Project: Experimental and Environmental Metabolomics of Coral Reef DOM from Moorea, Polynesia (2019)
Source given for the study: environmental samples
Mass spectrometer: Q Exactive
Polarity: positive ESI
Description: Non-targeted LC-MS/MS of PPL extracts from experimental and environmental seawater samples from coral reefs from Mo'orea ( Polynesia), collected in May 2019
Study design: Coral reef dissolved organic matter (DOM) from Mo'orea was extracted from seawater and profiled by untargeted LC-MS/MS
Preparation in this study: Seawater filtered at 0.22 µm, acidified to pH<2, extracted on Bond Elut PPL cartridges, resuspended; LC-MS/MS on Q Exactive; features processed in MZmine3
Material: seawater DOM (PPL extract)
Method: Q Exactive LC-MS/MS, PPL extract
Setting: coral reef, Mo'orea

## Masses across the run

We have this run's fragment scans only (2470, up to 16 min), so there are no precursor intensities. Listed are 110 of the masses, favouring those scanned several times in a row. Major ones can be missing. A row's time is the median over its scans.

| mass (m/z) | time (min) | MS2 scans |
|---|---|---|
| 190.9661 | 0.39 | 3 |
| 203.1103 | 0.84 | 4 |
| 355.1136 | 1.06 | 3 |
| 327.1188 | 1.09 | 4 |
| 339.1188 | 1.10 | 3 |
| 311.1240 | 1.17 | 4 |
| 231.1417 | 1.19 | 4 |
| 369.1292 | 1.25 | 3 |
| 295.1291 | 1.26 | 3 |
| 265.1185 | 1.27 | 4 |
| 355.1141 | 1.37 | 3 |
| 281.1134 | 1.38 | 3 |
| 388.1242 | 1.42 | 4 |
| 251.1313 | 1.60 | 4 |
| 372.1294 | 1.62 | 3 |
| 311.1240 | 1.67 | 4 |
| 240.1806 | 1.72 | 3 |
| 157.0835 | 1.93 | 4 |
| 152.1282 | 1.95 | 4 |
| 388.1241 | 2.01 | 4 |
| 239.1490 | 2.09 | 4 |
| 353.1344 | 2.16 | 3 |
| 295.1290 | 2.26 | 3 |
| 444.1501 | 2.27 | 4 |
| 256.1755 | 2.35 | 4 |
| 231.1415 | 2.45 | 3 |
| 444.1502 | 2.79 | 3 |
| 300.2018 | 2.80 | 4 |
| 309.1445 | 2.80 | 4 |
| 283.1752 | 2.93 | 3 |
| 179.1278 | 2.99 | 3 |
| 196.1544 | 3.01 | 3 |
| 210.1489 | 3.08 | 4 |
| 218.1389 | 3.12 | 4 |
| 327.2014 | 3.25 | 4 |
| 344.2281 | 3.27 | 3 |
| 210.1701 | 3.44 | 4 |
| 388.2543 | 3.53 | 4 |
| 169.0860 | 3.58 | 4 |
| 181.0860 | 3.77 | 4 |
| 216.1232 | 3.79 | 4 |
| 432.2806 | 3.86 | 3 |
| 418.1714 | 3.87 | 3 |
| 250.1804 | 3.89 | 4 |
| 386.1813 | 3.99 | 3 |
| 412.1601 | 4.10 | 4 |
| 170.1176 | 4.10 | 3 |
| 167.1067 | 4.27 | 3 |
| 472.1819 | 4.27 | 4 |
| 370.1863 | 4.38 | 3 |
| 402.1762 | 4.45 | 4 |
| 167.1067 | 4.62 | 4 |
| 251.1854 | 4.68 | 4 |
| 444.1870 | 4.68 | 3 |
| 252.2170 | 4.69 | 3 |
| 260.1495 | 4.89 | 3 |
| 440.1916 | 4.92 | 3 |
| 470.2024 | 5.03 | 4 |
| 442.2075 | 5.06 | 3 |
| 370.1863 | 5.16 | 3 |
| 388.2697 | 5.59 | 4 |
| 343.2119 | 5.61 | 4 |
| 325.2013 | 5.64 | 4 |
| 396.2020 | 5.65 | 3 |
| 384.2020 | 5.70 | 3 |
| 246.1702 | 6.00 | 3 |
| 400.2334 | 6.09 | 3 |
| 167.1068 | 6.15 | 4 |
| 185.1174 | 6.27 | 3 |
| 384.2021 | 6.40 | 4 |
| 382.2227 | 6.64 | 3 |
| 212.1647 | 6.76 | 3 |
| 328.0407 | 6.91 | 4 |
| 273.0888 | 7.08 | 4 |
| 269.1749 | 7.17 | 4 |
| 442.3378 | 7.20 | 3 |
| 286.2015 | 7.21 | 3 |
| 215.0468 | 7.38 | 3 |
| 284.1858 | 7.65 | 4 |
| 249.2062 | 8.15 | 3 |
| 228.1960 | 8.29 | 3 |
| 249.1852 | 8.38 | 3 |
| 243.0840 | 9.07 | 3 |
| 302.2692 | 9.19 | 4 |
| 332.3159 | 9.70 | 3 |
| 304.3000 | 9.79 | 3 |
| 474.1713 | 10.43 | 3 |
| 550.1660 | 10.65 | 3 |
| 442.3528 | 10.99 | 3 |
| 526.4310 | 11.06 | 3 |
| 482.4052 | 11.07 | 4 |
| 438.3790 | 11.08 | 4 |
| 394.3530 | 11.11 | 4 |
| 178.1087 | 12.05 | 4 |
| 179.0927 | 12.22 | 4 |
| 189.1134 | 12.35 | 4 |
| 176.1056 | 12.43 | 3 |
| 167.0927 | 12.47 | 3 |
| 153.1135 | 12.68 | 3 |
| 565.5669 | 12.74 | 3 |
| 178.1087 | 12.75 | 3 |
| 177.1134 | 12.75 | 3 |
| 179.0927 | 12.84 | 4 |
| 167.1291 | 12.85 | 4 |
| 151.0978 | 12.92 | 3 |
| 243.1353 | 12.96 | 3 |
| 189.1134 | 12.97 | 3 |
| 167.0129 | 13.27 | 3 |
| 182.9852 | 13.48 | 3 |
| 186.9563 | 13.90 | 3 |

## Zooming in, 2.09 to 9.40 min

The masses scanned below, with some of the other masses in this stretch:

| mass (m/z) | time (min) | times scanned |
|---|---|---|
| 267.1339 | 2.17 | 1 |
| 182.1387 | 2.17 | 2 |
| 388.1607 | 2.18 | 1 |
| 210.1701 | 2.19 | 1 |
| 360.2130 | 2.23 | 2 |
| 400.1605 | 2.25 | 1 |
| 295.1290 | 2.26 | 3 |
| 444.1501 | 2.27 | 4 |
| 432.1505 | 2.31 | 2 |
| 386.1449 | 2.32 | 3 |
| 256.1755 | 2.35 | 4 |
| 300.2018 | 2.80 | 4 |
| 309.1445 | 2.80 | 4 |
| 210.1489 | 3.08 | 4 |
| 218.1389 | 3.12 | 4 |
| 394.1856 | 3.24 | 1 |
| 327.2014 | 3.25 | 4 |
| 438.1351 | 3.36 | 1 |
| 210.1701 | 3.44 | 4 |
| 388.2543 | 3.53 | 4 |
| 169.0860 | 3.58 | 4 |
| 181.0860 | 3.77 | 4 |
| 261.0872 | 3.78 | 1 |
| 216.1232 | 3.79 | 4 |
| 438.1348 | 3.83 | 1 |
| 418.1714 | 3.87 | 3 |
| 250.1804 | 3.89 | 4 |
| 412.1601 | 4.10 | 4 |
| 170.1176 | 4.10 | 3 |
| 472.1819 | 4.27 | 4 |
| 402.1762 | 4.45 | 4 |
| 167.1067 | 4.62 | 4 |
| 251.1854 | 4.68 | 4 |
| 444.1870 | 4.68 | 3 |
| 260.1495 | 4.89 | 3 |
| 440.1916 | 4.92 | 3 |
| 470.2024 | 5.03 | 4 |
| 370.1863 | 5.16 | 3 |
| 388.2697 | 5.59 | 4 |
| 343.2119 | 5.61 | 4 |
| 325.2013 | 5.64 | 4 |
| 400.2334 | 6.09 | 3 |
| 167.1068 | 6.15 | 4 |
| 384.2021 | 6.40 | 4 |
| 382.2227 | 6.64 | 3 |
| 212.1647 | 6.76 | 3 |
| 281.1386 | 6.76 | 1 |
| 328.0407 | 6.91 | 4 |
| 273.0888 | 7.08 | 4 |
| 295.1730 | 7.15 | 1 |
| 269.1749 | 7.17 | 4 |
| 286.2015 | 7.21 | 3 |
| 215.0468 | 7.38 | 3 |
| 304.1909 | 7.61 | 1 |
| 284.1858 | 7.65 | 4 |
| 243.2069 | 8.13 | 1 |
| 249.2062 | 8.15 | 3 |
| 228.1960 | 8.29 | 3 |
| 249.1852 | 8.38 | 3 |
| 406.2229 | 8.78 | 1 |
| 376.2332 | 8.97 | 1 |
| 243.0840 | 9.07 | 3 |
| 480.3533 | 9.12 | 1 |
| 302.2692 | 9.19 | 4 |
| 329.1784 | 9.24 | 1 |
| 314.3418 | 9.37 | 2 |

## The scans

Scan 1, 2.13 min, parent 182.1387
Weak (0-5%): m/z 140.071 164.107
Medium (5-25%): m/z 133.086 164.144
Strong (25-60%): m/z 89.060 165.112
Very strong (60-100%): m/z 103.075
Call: [M+NH4]+ of C7H16O4, probably Triethylene glycol monomethyl ether, COCCOCCOCCO.
Structure candidates for C7H16O4 [M+NH4]+, most likely first: Triethylene glycol monomethyl ether, COCCOCCOCCO, p=0.80; other, p=0.20
Fragment ions: 89.060 C4H9O2+; 103.075 C5H11O2+ (*CCOCCOC); 133.086 C6H13O3+; 165.112 C7H17O4+

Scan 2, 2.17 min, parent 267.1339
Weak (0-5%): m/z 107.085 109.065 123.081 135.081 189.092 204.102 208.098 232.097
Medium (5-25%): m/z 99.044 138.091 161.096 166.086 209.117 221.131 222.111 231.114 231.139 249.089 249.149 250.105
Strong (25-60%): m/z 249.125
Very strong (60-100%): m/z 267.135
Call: Tentative composition C13H19N2O4+.
Fragment ions: 99.044 C5H7O2+; 107.085 C8H11+; 109.065 C7H9O+; 123.081 C8H11O+; 135.081 C9H11O+; 138.091 C8H12NO+; 161.096 C11H13O+; 166.086 C9H12NO2+; 189.092 C12H13O2+; 204.102 C12H14NO2+; 208.098 C11H14NO3+; 209.117 C12H17O3+; 231.114 C13H15N2O2+; 232.097 C13H14NO3+; 249.125 C13H17N2O3+; 267.135 C13H19N2O4+ precursor

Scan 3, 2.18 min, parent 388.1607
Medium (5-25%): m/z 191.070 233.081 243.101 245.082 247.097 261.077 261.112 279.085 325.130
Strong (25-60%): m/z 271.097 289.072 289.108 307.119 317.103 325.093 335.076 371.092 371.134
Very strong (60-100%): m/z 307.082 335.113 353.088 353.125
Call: Ion C17H26NO9+, likely [M+NH4]+ of C17H22O9; structure open.
Fragment ions: 191.070 C11H11O3+; 243.101 C15H15O3+; 245.082 C14H13O4+; 247.097 C14H15O4+; 261.077 C14H13O5+; 261.112 C15H17O4+; 271.097 C16H15O4+; 289.072 C15H13O6+; 289.108 C16H17O5+; 307.082 C15H15O7+; 307.119 C16H19O6+; 317.103 C17H17O6+; 325.093 C15H17O8+; 335.113 C17H19O7+; 371.134 C17H23O9+

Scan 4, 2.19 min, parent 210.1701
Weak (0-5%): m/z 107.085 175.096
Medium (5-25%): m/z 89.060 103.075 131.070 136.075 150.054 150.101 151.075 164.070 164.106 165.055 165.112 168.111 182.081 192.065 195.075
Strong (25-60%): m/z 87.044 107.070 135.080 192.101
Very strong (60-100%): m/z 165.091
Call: Fragments with one fitting formula: 165.112 C7H17O4+, 107.070 C4H11O3+.

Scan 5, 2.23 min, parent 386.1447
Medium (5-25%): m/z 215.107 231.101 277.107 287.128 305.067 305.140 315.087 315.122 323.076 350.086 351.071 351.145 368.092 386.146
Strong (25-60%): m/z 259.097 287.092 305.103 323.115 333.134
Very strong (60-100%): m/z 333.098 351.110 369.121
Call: Ion C17H24NO9+, likely [M+NH4]+ of C17H20O9; structure open. This scan alone may not settle the call.
Fragment ions: 215.107 C14H15O2+; 231.101 C14H15O3+; 259.097 C15H15O4+; 277.107 C15H17O5+; 287.092 C16H15O5+; 305.067 C15H13O7+; 315.087 C17H15O6+; 323.076 C15H15O8+; 333.098 C17H17O7+; 386.146 C17H24NO9+ precursor

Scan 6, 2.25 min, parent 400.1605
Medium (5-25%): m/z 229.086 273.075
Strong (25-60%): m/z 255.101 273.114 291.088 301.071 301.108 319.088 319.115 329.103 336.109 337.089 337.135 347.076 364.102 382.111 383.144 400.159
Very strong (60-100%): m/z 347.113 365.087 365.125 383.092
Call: Ion formula C18H26NO9+; adduct and structure open. This scan alone may not settle the call.

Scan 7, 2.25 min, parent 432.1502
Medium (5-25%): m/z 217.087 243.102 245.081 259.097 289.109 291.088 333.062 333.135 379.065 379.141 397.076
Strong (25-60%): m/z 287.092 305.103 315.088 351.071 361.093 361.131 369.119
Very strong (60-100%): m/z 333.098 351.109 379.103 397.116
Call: Ion C18H26NO11+, likely [M+NH4]+ of C18H22O11; structure open.

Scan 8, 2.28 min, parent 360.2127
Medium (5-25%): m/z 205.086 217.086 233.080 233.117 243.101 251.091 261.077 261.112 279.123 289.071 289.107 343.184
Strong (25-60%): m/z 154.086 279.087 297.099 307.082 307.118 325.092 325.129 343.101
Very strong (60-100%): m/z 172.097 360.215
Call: Tentative composition C16H30N3O6+.

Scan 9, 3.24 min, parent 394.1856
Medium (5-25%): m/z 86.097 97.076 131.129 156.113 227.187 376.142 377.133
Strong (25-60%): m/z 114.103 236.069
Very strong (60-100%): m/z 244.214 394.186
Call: Fragments with one fitting formula: 156.113 C7H14N3O+, 131.129 C5H15N4+, 114.103 C5H12N3+, 97.076 C5H9N2+, 86.097 C5H12N+. Commonly read as 86.097 (leucine or isoleucine immonium), though other structures fit.

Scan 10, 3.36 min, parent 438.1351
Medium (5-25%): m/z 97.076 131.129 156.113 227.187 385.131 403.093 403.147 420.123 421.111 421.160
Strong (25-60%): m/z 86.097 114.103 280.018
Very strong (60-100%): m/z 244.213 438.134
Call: Fragments with one fitting formula: 156.113 C7H14N3O+, 131.129 C5H15N4+, 114.103 C5H12N3+, 97.076 C5H9N2+, 86.097 C5H12N+. Commonly read as 86.097 (leucine or isoleucine immonium), though other structures fit.

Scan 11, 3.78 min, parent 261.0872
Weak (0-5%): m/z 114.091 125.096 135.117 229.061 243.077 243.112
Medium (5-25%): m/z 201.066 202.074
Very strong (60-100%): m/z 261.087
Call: Tentative composition C13H13N2O4+.
Fragment ions: 201.066 C11H9N2O2+; 202.074 C11H10N2O2+•; 229.061 C12H9N2O3+; 243.077 C13H11N2O3+; 261.087 C13H13N2O4+ precursor

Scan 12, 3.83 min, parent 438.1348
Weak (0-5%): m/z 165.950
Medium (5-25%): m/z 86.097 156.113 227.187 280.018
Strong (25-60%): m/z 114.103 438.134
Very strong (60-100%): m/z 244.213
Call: Fragments with one fitting formula: 156.113 C7H14N3O+, 114.103 C5H12N3+, 86.097 C5H12N+. Commonly read as 86.097 (leucine or isoleucine immonium), though other structures fit.

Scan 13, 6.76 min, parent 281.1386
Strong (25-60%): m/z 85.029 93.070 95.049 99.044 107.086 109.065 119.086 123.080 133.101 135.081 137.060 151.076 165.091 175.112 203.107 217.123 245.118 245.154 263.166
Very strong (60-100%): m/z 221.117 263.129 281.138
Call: Ion C15H21O5+, likely [M+H]+ of C15H20O5; structure open.
Fragment ions: 85.029 C4H5O2+; 93.070 C7H9+; 95.049 C6H7O+; 99.044 C5H7O2+; 107.086 C8H11+; 109.065 C7H9O+; 119.086 C9H11+; 123.080 C8H11O+; 133.101 C10H13+; 135.081 C9H11O+; 137.060 C8H9O2+; 151.076 C9H11O2+; 165.091 C10H13O2+; 175.112 C12H15O+; 203.107 C13H15O2+; 217.123 C14H17O2+; 221.117 C13H17O3+; 245.118 C15H17O3+; 281.138 C15H21O5+ precursor

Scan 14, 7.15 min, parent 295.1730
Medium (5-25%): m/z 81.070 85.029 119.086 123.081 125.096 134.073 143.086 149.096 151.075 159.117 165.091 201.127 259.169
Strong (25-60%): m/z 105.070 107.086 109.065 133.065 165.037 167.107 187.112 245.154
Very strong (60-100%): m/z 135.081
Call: Tentative composition C17H27O2S+.
Fragment ions: 81.070 C6H9+; 85.029 C4H5O2+; 105.070 C8H9+; 107.086 C8H11+; 109.065 C7H9O+; 119.086 C9H11+; 123.081 C8H11O+; 125.096 C8H13O+; 133.065 C9H9O+; 134.073 C9H10O+•; 135.081 C9H11O+; 143.086 C11H11+; 149.096 C10H13O+; 151.075 C9H11O2+; 159.117 C12H15+; 165.037 C9H9OS+; 165.091 C10H13O2+; 167.107 C10H15O2+; 187.112 C13H15O+; 201.127 C14H17O+; 245.154 C16H21O2+; 259.169 C17H23O2+

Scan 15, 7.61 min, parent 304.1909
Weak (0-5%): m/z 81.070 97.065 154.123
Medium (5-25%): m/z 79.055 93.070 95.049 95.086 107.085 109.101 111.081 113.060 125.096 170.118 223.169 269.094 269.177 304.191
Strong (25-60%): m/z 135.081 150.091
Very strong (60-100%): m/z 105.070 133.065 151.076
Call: Ion formula C18H26NO3+; adduct and structure open.
Fragment ions: 79.055 C6H7+; 81.070 C6H9+; 93.070 C7H9+; 95.049 C6H7O+; 95.086 C7H11+; 97.065 C6H9O+; 105.070 C8H9+; 107.085 C8H11+; 109.101 C8H13+; 111.081 C7H11O+; 113.060 C6H9O2+; 125.096 C8H13O+; 133.065 C9H9O+; 135.081 C9H11O+; 150.091 C9H12NO+; 151.076 C9H11O2+; 154.123 C9H16NO+; 170.118 C9H16NO2+; 223.169 C14H23O2+; 304.191 C18H26NO3+ precursor

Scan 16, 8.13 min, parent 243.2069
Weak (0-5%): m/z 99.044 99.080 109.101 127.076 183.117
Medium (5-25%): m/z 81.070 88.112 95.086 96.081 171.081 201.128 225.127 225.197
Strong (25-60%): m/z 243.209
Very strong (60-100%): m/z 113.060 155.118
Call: Tentative formulas, best first: C13H27N2O2+ 0.88. If right, neutral C13H26N2O2, [M+H]+. If C13H27N2O2+: fragment formulas: 225.197 C13H25N2O+, 155.118 C8H15N2O+, 127.076 C7H11O2+, 113.060 C6H9O2+, 109.101 C8H13+, 99.080 C6H11O+, 99.044 C5H7O2+, 96.081 C6H10N+, 95.086 C7H11+, 88.112 C5H14N+, 81.070 C6H9+.

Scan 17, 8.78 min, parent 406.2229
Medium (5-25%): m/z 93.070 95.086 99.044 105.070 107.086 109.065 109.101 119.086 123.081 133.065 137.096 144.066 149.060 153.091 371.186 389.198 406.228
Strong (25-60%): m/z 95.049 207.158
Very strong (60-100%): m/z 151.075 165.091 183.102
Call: [M+NH4]+ of C22H28O6; a weak lead is Quassin, COC1=CC(C)C2CC3OC(=O)CC4C(C)=C(OC)C(=O)C(C2(C)C1=O)C34C or something close to it.
Structure candidates for C22H28O6 [M+NH4]+, most likely first: Quassin, COC1=CC(C)C2CC3OC(=O)CC4C(C)=C(OC)C(=O)C(C2(C)C1=O)C34C, p=0.10; other, p=0.90
Fragment ions: 93.070 C7H9+; 95.049 C6H7O+; 95.086 C7H11+; 99.044 C5H7O2+; 105.070 C8H9+; 107.086 C8H11+; 109.065 C7H9O+; 109.101 C8H13+; 119.086 C9H11+; 123.081 C8H11O+; 133.065 C9H9O+; 137.096 C9H13O+; 149.060 C9H9O2+; 151.075 C9H11O2+; 153.091 C9H13O2+; 165.091 C10H13O2+; 183.102 C10H15O3+; 207.158 C10H23O4+; 371.186 C22H27O5+

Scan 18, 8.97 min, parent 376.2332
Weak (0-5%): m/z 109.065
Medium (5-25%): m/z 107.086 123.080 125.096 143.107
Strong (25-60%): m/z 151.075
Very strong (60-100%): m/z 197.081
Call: Ion C18H34NO7+, likely [M+NH4]+ of C18H30O7; structure open.
Fragment ions: 107.086 C8H11+; 109.065 C7H9O+; 123.080 C8H11O+; 125.096 C8H13O+; 143.107 C8H15O2+; 151.075 C9H11O2+; 197.081 C10H13O4+

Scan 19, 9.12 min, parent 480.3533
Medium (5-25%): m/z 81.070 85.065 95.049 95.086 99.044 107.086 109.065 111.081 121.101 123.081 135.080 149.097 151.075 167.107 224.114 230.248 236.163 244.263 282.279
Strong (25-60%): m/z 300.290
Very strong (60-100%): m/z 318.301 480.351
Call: Tentative composition C24H50NO8+.
Fragment ions: 81.070 C6H9+; 85.065 C5H9O+; 95.049 C6H7O+; 95.086 C7H11+; 99.044 C5H7O2+; 107.086 C8H11+; 109.065 C7H9O+; 111.081 C7H11O+; 121.101 C9H13+; 123.081 C8H11O+; 135.080 C9H11O+; 149.097 C10H13O+; 151.075 C9H11O2+; 167.107 C10H15O2+; 224.114 C8H18NO6+; 230.248 C14H32NO+; 244.263 C15H34NO+; 282.279 C18H36NO+; 300.290 C18H38NO2+; 318.301 C18H40NO3+; 480.351 C24H50NO8+ precursor

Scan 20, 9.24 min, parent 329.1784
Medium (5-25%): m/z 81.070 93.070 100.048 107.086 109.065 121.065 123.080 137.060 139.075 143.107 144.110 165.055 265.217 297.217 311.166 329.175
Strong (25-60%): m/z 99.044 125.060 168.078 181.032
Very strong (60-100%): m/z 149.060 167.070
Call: Precursor ion composition C17H29O4S+; no structure assigned.
Fragment ions: 81.070 C6H9+; 93.070 C7H9+; 99.044 C5H7O2+; 107.086 C8H11+; 109.065 C7H9O+; 121.065 C8H9O+; 123.080 C8H11O+; 125.060 C7H9O2+; 137.060 C8H9O2+; 139.075 C8H11O2+; 143.107 C8H15O2+; 149.060 C9H9O2+; 165.055 C9H9O3+; 167.070 C9H11O3+; 168.078 C9H12O3+•; 181.032 C9H9O2S+; 265.217 C17H29O2+; 329.175 C17H29O4S+ precursor

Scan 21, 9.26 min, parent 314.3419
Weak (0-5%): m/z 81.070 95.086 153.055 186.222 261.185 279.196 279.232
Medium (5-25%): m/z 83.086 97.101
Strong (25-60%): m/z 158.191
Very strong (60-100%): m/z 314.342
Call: Ion formula C20H44NO+; adduct and structure open.
Fragment ions: 81.070 C6H9+; 83.086 C6H11+; 95.086 C7H11+; 97.101 C7H13+; 158.191 C10H24N+; 186.222 C12H28N+; 314.342 C20H44NO+ precursor

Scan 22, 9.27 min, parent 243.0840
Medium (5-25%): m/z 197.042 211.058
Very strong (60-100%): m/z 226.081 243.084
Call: Ion C15H15OS+, likely [M+H]+ of C15H14OS; structure open.
Structure candidates for C15H14OS [M+H]+, most likely first: 9,9-dimethylthioxanthene 10-oxide, CC1(C)c2ccccc2S(=O)c2ccccc21, p=0.10; 2,7-dimethyl-9H-thioxanthene 10-oxide, Cc1ccc2c(c1)Cc1cc(C)ccc1S2=O, p=0.07; 2-ethyl-8-methyldibenzothiophene 5-oxide, CCc1ccc2c(c1)-c1cc(C)ccc1S2=O, p=0.04; 1,2-dimethyl-9H-thioxanthene 10-oxide, Cc1ccc2c(c1C)Cc1ccccc1S2=O, p=0.04; other, p=0.75
Fragment ions: 197.042 C13H9S+; 211.058 C14H11S+; 226.081 C15H14S+•; 243.084 C15H15OS+ precursor

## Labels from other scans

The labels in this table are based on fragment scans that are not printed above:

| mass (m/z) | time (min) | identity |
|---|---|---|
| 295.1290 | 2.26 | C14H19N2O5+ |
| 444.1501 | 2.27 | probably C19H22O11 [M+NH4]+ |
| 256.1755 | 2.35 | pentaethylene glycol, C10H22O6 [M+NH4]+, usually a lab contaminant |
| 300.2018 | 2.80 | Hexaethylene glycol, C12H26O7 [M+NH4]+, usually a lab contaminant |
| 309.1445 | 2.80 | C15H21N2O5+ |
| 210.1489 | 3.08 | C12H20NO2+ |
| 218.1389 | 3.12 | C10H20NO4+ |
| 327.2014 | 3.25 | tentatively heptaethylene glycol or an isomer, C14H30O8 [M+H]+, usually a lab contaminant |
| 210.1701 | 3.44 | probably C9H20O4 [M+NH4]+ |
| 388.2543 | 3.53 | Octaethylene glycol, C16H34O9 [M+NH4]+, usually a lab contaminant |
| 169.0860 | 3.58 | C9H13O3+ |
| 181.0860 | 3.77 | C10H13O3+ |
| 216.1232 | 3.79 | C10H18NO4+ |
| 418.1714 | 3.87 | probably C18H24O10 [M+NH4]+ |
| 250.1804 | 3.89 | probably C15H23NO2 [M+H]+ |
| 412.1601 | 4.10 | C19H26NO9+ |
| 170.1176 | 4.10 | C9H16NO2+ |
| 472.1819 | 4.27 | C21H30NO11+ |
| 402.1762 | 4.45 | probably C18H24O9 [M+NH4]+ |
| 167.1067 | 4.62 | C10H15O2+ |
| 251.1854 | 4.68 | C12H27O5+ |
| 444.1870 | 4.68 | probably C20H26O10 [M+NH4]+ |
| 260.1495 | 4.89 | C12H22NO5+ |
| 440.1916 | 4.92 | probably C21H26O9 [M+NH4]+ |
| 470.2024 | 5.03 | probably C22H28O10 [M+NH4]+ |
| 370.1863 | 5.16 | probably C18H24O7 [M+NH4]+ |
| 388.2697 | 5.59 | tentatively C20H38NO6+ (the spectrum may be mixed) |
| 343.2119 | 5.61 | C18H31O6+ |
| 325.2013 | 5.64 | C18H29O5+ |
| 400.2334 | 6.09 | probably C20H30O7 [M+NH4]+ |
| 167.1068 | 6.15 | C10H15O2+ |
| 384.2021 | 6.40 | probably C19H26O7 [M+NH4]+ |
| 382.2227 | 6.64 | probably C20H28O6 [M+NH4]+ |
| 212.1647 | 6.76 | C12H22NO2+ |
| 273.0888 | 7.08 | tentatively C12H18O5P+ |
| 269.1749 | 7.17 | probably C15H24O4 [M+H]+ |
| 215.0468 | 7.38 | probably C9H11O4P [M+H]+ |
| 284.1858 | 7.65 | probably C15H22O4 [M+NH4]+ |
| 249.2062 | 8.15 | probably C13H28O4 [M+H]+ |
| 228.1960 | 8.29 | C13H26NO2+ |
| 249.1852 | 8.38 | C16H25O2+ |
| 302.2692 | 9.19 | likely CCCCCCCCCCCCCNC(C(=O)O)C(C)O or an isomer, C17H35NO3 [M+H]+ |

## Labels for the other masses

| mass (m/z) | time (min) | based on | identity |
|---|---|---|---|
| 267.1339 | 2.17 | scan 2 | tentatively C13H19N2O4+ |
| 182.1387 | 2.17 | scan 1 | likely Triethylene glycol monomethyl ether, C7H16O4 [M+NH4]+, usually a lab contaminant |
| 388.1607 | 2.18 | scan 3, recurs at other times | probably C17H22O9 [M+NH4]+ (perhaps background, or a peak's tail) |
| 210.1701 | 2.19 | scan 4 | unknown |
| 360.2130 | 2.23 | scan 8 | tentatively C16H30N3O6+ |
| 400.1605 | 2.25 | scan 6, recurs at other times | probably C18H26NO9+ (perhaps background, or a peak's tail) |
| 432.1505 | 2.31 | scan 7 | probably C18H22O11 [M+NH4]+ |
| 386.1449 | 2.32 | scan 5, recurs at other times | probably C17H20O9 [M+NH4]+ (perhaps background, or a peak's tail) |
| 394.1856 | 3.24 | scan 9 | unknown |
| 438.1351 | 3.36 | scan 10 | unknown |
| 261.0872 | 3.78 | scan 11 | tentatively C13H13N2O4+ |
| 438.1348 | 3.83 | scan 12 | unknown |
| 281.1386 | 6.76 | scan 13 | probably C15H20O5 [M+H]+ |
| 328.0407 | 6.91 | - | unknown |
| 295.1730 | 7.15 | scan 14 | tentatively C17H27O2S+ |
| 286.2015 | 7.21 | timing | probably [M+NH4]+ of the molecule that gives 269.1749 (C15H24O4) |
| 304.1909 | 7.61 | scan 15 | C18H26NO3+ |
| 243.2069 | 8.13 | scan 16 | unknown |
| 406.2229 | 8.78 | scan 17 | tentatively Quassin or an isomer, C22H28O6 [M+NH4]+ |
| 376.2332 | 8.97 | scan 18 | probably C18H30O7 [M+NH4]+ |
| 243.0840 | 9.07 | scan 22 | probably C15H14OS [M+H]+ |
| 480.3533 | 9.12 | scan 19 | tentatively C24H50NO8+ |
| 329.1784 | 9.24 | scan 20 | C17H29O4S+ |
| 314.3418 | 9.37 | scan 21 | C20H44NO+ |

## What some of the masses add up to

- At 7.17 min, 2 masses probably come from one molecule, C15H24O4: 269.1749 [M+H]+ and 286.2015 [M+NH4]+.